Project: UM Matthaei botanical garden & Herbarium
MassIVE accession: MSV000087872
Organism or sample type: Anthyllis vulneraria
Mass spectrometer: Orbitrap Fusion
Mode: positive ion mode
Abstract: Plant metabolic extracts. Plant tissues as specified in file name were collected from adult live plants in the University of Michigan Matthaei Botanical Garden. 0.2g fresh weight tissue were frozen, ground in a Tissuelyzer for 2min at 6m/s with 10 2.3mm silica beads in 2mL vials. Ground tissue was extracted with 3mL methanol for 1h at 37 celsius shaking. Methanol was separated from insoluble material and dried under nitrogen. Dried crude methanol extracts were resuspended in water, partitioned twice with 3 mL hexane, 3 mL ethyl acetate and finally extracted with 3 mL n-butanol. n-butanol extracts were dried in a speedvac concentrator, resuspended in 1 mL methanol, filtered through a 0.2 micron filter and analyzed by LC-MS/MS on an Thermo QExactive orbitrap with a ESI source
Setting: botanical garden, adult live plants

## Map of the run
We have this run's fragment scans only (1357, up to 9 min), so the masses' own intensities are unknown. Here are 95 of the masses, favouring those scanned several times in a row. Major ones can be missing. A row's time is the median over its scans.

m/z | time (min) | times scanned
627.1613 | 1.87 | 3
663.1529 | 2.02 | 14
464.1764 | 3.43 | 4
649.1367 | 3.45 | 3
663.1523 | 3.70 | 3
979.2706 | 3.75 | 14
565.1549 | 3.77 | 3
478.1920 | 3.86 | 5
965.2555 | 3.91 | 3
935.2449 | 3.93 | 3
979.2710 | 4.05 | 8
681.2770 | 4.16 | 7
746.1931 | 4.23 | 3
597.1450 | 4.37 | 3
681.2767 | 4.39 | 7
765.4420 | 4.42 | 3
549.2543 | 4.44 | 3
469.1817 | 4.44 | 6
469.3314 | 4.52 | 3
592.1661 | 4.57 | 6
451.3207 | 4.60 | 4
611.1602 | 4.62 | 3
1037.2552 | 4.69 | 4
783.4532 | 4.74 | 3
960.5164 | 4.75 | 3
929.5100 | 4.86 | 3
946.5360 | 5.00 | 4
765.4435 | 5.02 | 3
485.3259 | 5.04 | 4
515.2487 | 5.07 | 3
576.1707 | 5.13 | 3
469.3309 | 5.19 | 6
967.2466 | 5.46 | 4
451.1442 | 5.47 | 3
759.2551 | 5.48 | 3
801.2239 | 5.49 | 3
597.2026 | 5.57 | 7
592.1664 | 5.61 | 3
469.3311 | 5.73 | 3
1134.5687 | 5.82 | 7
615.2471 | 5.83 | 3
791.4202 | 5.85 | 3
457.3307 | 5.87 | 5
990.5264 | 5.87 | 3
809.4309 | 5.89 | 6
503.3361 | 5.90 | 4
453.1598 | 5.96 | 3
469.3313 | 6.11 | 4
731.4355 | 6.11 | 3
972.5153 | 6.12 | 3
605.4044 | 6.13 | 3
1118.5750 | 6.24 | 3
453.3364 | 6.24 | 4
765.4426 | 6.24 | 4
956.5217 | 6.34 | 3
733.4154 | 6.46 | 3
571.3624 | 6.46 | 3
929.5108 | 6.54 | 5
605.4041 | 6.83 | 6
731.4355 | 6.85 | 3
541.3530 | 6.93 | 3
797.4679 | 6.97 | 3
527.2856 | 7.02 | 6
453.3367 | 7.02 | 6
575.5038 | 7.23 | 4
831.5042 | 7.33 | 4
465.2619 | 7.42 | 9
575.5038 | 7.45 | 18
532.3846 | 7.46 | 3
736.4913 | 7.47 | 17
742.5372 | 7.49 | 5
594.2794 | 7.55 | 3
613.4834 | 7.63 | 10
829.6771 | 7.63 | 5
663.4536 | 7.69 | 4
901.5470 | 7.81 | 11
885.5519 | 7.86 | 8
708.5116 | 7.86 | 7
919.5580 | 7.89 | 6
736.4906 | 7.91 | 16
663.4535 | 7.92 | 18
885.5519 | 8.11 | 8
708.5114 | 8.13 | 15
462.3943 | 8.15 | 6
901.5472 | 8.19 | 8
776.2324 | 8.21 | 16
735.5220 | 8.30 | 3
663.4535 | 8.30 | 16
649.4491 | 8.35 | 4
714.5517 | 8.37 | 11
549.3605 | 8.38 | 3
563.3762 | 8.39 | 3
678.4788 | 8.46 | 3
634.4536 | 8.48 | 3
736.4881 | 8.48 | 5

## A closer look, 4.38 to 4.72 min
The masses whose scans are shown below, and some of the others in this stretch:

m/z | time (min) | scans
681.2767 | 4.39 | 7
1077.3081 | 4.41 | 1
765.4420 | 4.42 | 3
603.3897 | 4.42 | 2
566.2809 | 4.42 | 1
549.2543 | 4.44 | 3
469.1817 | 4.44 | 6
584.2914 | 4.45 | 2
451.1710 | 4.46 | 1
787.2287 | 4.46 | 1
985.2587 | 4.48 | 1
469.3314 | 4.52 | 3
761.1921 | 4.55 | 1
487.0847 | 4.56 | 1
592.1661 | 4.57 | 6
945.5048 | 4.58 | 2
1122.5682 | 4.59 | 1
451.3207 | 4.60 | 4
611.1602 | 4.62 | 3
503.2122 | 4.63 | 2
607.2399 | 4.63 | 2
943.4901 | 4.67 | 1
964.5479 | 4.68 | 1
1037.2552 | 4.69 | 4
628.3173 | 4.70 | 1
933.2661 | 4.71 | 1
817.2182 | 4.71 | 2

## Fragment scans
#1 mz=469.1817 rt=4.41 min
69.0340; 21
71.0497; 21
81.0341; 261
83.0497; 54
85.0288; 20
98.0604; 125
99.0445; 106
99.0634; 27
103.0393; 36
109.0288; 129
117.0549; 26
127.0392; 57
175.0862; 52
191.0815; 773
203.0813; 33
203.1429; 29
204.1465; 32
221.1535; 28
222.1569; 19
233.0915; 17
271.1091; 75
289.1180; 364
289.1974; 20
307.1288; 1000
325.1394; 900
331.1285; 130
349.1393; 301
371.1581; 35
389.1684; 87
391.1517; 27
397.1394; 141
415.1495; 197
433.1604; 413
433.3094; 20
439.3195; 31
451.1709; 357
Neutral losses: H2O to 451.1709, 2 H2O to 433.1604, C6H10O5 to 307.1288, C6H12O6 to 289.1180. Peaks explained: 325.1394 C15H21N2O6+, 307.1288 C15H19N2O5+. Tentative composition C21H29N2O10+. Estimated probability 0.85.

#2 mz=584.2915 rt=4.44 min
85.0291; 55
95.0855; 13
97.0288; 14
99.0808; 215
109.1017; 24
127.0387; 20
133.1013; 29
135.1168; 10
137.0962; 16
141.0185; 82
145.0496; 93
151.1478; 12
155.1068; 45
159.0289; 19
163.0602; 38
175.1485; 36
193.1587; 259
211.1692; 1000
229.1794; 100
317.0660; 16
Assigned ions: 211.1692 C13H23O2+, 193.1587 C13H21O+. Level 3: related to the [M+NH4]+ ion of a known compound, CC1CCC2(O1)C(C)(C)CC(OC1OC(COC3OCC(O)(CO)C3O)C(O)C(O)C1O)CC2(C)O, with +CO2 (+43.9898 Da). That gives C25H42O14 ([M+NH4]+). Treat the relationship as a lead only.

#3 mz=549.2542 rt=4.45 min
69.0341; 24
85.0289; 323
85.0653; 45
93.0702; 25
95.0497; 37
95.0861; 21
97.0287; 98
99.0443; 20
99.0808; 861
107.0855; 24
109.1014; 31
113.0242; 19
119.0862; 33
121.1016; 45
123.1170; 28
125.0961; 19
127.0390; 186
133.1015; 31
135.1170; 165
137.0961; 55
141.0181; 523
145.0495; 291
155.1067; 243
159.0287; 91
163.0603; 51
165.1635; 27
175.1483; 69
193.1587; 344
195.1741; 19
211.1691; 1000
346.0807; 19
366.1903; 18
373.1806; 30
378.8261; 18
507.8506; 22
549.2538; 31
Fragments: 211.1691 C13H23O2+, 193.1587 C13H21O+, 141.0181 C6H5O4+, 99.0808 C6H11O+. [M+H]+ of C25H40O13; a weak lead is CC1=CC(=O)CC(C)(C)C1CCC(C)OC1OC(CO)C(O)C(O)C1OC1OC(C(=O)O)C(O)C(O)C1O or something close to it. Estimated probability 0.50.

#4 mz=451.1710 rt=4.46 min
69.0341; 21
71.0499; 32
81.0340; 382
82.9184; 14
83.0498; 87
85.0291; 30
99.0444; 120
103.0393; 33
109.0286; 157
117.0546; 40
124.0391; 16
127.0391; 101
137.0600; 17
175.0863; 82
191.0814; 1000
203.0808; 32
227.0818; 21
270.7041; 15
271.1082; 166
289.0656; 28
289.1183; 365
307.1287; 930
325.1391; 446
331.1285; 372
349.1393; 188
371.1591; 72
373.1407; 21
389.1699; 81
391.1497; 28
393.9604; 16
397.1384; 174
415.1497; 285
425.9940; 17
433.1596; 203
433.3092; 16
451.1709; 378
Neutral losses: 2 H2O to 415.1497, C6H10O5 to 289.1183, C6H12O6 to 271.1082. Candidate ion formulas, none certain: C21H27N2O9+ 0.67; C17H33NaO10P+ 0.12. The first would be C21H26N2O9 as [M+H]+. If C21H27N2O9+: assigned product ions: 325.1391 C15H21N2O6+, 307.1287 C15H19N2O5+, 191.0814 C10H11N2O2+, 81.0340 C5H5O+. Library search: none.

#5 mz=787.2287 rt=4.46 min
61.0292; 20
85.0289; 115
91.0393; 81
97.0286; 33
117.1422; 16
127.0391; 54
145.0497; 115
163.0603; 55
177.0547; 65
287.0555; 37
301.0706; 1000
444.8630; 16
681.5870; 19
Fragments: 301.0706 C16H13O6+, 91.0393 C3H7O3+, 85.0289 C4H5O2+. Composition C34H43O21+; not identified further. Estimated probability 1.00. Likely class: Flavonoids.

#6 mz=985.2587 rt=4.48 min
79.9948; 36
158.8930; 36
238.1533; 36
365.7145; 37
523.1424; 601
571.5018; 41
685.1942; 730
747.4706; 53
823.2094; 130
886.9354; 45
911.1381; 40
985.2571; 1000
Neutral losses: C6H10O5 to 823.2094. Likely formula C44H50O24 ([M+Na]+, ion C44H50NaO24+). Estimated probability 0.74.
Ranked candidates for C44H50O24 [M+Na]+: COc1cc(C=CC(=O)OCC2OC(OC3C(Oc4c(-c5ccc(O)c(OC)c5)oc5cc(OC6OC(C)C(O)C(O)C6O)cc(O)c5c4=O)OC(CO)C(O)C3O)C(O)C(O)C2O)ccc1O 26%; COc1cc(C=CC(=O)OCC2OC(Oc3c(-c4ccc(O)c(O)c4)oc4cc(OC5OC(C)C(O)C(O)C5O)cc(O)c4c3=O)C(OC3OC(C)C(O)C(O)C3O)C(O)C2O)cc(OC)c1O 4%; not listed 70%

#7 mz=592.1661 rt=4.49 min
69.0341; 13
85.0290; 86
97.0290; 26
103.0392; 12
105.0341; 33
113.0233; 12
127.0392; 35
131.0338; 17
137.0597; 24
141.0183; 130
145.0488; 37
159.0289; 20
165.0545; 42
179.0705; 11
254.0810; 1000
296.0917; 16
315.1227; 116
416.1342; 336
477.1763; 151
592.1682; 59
Neutral losses: C6H8O6 to 416.1342. Assigned product ions: 477.1763 C24H29O10+, 416.1342 C21H22NO8+, 315.1227 C18H19O5+, 254.0810 C15H12NO3+, 141.0183 C6H5O4+, 85.0290 C4H5O2+. Tentative composition C27H30NO14+. Estimated probability 0.73.

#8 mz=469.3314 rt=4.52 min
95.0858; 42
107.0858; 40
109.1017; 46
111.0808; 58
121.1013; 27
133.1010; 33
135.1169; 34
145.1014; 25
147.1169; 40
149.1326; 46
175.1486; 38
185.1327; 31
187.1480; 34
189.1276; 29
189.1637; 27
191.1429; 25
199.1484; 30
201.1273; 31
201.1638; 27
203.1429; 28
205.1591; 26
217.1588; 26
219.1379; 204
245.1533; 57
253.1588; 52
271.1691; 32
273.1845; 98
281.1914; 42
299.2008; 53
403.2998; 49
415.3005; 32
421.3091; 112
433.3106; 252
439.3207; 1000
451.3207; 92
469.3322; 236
Fragments: 439.3207 C29H43O3+, 433.3106 C30H41O2+, 219.1379 C14H19O2+. Composition C30H45O4+; not identified further. Estimated probability 1.00. Likely class: Prenol lipids.

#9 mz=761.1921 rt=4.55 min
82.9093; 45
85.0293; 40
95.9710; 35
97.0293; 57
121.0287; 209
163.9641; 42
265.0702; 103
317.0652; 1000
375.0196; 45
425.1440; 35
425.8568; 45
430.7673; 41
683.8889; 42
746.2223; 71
Fragment formulas: 317.0652 C16H13O7+, 265.0702 C13H13O6+, 121.0287 C7H5O2+. Tentative composition C35H37O19+. Estimated probability 0.63.

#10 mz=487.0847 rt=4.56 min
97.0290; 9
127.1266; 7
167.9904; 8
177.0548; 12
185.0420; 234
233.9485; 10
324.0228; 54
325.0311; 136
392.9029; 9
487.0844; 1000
Neutral losses: C6H10O5 to 325.0311. Assigned product ions: 325.0311 C15H10NaO7+, 185.0420 C6H10NaO5+, 177.0548 C10H9O3+. [M+Na]+ of C21H20O12; a weak lead is Hyperoside, O=c1c(OC2OC(CO)C(O)C(O)C2O)c(-c2ccc(O)c(O)c2)oc2cc(O)cc(O)c12 or something close to it. Estimated probability 0.65. Likely class: Flavonoids.

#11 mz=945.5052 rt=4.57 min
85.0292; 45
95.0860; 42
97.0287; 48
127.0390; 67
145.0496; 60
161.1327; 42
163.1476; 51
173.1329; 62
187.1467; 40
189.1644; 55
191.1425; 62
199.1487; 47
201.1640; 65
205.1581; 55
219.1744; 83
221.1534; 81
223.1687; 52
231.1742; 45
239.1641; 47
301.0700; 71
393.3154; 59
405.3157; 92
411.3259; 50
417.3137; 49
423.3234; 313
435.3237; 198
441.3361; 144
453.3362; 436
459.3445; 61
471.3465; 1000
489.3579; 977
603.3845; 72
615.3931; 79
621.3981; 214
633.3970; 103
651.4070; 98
Assigned ions: 621.3981 C35H57O9+, 489.3579 C30H49O5+, 471.3465 C30H47O4+, 453.3362 C30H45O3+. Likely formula C47H76O19 ([M+H]+, ion C47H77O19+). Estimated probability 0.96. Likely class: Prenol lipids.

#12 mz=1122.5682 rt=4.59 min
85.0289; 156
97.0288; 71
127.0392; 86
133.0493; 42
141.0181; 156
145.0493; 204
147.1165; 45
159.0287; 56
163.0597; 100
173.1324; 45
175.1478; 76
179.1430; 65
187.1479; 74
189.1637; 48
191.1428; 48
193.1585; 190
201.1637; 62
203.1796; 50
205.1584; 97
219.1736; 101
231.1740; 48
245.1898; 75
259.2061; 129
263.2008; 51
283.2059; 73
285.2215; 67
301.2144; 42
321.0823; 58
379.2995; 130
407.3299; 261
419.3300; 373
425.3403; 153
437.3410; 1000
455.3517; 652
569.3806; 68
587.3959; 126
Fragments: 455.3517 C30H47O3+, 437.3410 C30H45O2+, 419.3300 C30H43O+, 407.3299 C29H43O+. Likely formula C53H84O24 ([M+NH4]+, ion C53H88NO24+). Estimated probability 0.99.
Ranked candidates for C53H84O24 [M+NH4]+: Camellidin II, CC1(C)CCC2C(=O)CC3(C)C(=CCC4C5(C)CCC(OC6OC(C(=O)O)C(O)C(OC7OC(CO)C(O)C(O)C7OC7OC(CO)C(O)C(O)C7O)C6OC6OC(CO)C(O)C(O)C6O)C(C)(C)C5CCC43C)C2(O)C1 7%; Camellioside a, CC1(C)CCC2(O)C(=O)CC3(C)C(=CCC4C5(C)CCC(OC6OC(C(=O)O)C(O)C(OC7OC(CO)C(O)C(O)C7OC7OC(CO)C(O)C(O)C7O)C6OC6OC(CO)C(O)C(O)C6O)C(C)(C)C5CCC43C)C2C1 4%; not listed 89%

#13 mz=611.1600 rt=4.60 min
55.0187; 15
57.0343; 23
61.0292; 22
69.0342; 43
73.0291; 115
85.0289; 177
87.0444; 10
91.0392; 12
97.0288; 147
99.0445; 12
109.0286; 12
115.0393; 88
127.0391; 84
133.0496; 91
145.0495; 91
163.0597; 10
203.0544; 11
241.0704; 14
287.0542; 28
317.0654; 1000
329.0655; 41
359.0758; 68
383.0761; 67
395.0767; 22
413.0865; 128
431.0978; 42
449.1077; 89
Assigned product ions: 413.0865 C21H17O9+, 317.0654 C16H13O7+, 97.0288 C5H5O2+, 85.0289 C4H5O2+. Composition C27H31O16+; not identified further. Estimated probability 0.99. Likely class: Flavonoids.

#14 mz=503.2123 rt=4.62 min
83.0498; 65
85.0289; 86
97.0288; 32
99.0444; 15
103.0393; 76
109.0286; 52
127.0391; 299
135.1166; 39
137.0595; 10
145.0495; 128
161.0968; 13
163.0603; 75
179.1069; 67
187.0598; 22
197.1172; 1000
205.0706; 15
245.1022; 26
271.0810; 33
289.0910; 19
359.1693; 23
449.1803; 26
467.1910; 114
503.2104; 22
Assigned ions: 197.1172 C11H17O3+, 127.0391 C6H7O3+. Likely formula C23H34O12 ([M+H]+, ion C23H35O12+). Estimated probability 0.89. Likely class: Saccharolipids.

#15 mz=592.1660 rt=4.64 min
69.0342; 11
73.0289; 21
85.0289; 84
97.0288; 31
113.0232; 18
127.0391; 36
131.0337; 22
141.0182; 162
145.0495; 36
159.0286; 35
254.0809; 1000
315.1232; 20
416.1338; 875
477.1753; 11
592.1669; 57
Tentative composition C27H30NO14+. Estimated probability 0.73.

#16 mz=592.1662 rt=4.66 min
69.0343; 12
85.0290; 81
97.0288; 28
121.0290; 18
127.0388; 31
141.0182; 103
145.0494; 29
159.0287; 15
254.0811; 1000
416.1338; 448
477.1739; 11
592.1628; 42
Fragments: 416.1338 C21H22NO8+, 254.0811 C15H12NO3+, 141.0182 C6H5O4+. Tentative composition C27H30NO14+. Estimated probability 0.73.

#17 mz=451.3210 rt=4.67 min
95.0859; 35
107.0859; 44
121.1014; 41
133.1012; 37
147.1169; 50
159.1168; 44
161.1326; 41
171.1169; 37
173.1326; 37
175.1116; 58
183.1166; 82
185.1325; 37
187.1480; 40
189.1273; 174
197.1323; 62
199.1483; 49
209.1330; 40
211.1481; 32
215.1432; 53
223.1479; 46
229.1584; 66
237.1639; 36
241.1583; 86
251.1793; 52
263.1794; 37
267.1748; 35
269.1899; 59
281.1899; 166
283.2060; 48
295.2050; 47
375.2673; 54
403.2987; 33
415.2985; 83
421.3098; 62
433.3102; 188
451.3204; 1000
Peaks explained: 433.3102 C30H41O2+, 281.1899 C20H25O+, 189.1273 C13H17O+. Composition C30H43O3+; not identified further. Estimated probability 1.00.

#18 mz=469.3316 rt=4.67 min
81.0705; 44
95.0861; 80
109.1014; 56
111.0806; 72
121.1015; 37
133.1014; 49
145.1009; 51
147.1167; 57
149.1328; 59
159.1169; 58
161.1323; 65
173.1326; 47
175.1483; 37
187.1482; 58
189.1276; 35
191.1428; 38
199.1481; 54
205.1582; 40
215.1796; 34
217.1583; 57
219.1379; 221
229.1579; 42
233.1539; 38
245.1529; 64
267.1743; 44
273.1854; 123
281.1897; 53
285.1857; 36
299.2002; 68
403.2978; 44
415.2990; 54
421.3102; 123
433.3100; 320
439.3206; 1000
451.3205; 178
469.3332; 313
Assigned ions: 451.3205 C30H43O3+, 439.3206 C29H43O3+, 433.3100 C30H41O2+, 219.1379 C14H19O2+. Composition C30H45O4+; not identified further. Estimated probability 1.00. Likely class: Prenol lipids.

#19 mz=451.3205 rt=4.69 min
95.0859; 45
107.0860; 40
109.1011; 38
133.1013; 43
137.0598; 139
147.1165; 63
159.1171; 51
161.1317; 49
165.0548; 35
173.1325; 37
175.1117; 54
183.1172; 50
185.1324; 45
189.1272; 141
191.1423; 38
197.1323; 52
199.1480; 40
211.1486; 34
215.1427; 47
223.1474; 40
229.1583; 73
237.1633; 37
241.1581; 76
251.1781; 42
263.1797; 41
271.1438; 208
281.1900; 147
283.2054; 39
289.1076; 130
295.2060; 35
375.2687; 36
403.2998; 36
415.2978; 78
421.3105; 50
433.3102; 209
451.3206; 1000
Assigned product ions: 433.3102 C30H41O2+, 281.1900 C20H25O+, 189.1272 C13H17O+. Composition C30H43O3+; not identified further. May be an in-source fragment. Estimated probability 1.00.

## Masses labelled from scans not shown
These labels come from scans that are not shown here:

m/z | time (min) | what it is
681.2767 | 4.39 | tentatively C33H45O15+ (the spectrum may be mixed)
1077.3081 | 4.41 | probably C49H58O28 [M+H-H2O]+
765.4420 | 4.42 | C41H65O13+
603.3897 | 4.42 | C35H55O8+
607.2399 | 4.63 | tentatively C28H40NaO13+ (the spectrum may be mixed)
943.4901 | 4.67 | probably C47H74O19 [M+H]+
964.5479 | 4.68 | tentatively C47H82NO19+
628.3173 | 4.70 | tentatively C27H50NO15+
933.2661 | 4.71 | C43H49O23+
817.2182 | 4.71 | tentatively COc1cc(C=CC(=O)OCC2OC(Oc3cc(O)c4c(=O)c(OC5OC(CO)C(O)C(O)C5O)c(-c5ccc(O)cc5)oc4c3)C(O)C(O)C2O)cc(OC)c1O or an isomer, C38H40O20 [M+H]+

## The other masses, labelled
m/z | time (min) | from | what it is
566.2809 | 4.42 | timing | probably [M+NH4]+ of the molecule that gives 549.2543 (C25H40O13)
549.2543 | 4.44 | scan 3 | tentatively CC1=CC(=O)CC(C)(C)C1CCC(C)OC1OC(CO)C(O)C(O)C1OC1OC(C(=O)O)C(O)C(O)C1O or an isomer, C25H40O13 [M+H]+
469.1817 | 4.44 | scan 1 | tentatively C21H29N2O10+
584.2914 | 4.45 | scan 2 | probably C25H42O14 [M+NH4]+
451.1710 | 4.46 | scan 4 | unknown
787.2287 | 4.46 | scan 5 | C34H43O21+
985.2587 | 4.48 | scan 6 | probably C44H50O24 [M+Na]+
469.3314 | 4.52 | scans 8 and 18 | C30H45O4+
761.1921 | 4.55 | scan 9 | tentatively C35H37O19+
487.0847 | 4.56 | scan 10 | tentatively Hyperoside or an isomer, C21H20O12 [M+Na]+
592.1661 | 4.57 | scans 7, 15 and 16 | tentatively C27H30NO14+
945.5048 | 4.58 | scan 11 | probably C47H76O19 [M+H]+
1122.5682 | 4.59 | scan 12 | probably C53H84O24 [M+NH4]+
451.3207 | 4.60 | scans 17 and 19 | C30H43O3+
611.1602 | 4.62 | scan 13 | C27H31O16+
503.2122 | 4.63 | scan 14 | probably C23H34O12 [M+H]+
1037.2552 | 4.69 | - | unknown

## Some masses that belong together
- At 4.44 min, 2 masses probably come from one molecule, tentatively CC1=CC(=O)CC(C)(C)C1CCC(C)OC1OC(CO)C(O)C(O)C1OC1OC(C(=O)O)C(O)C(O)C1O or an isomer (C25H40O13): 549.2543 [M+H]+ and 566.2809 [M+NH4]+.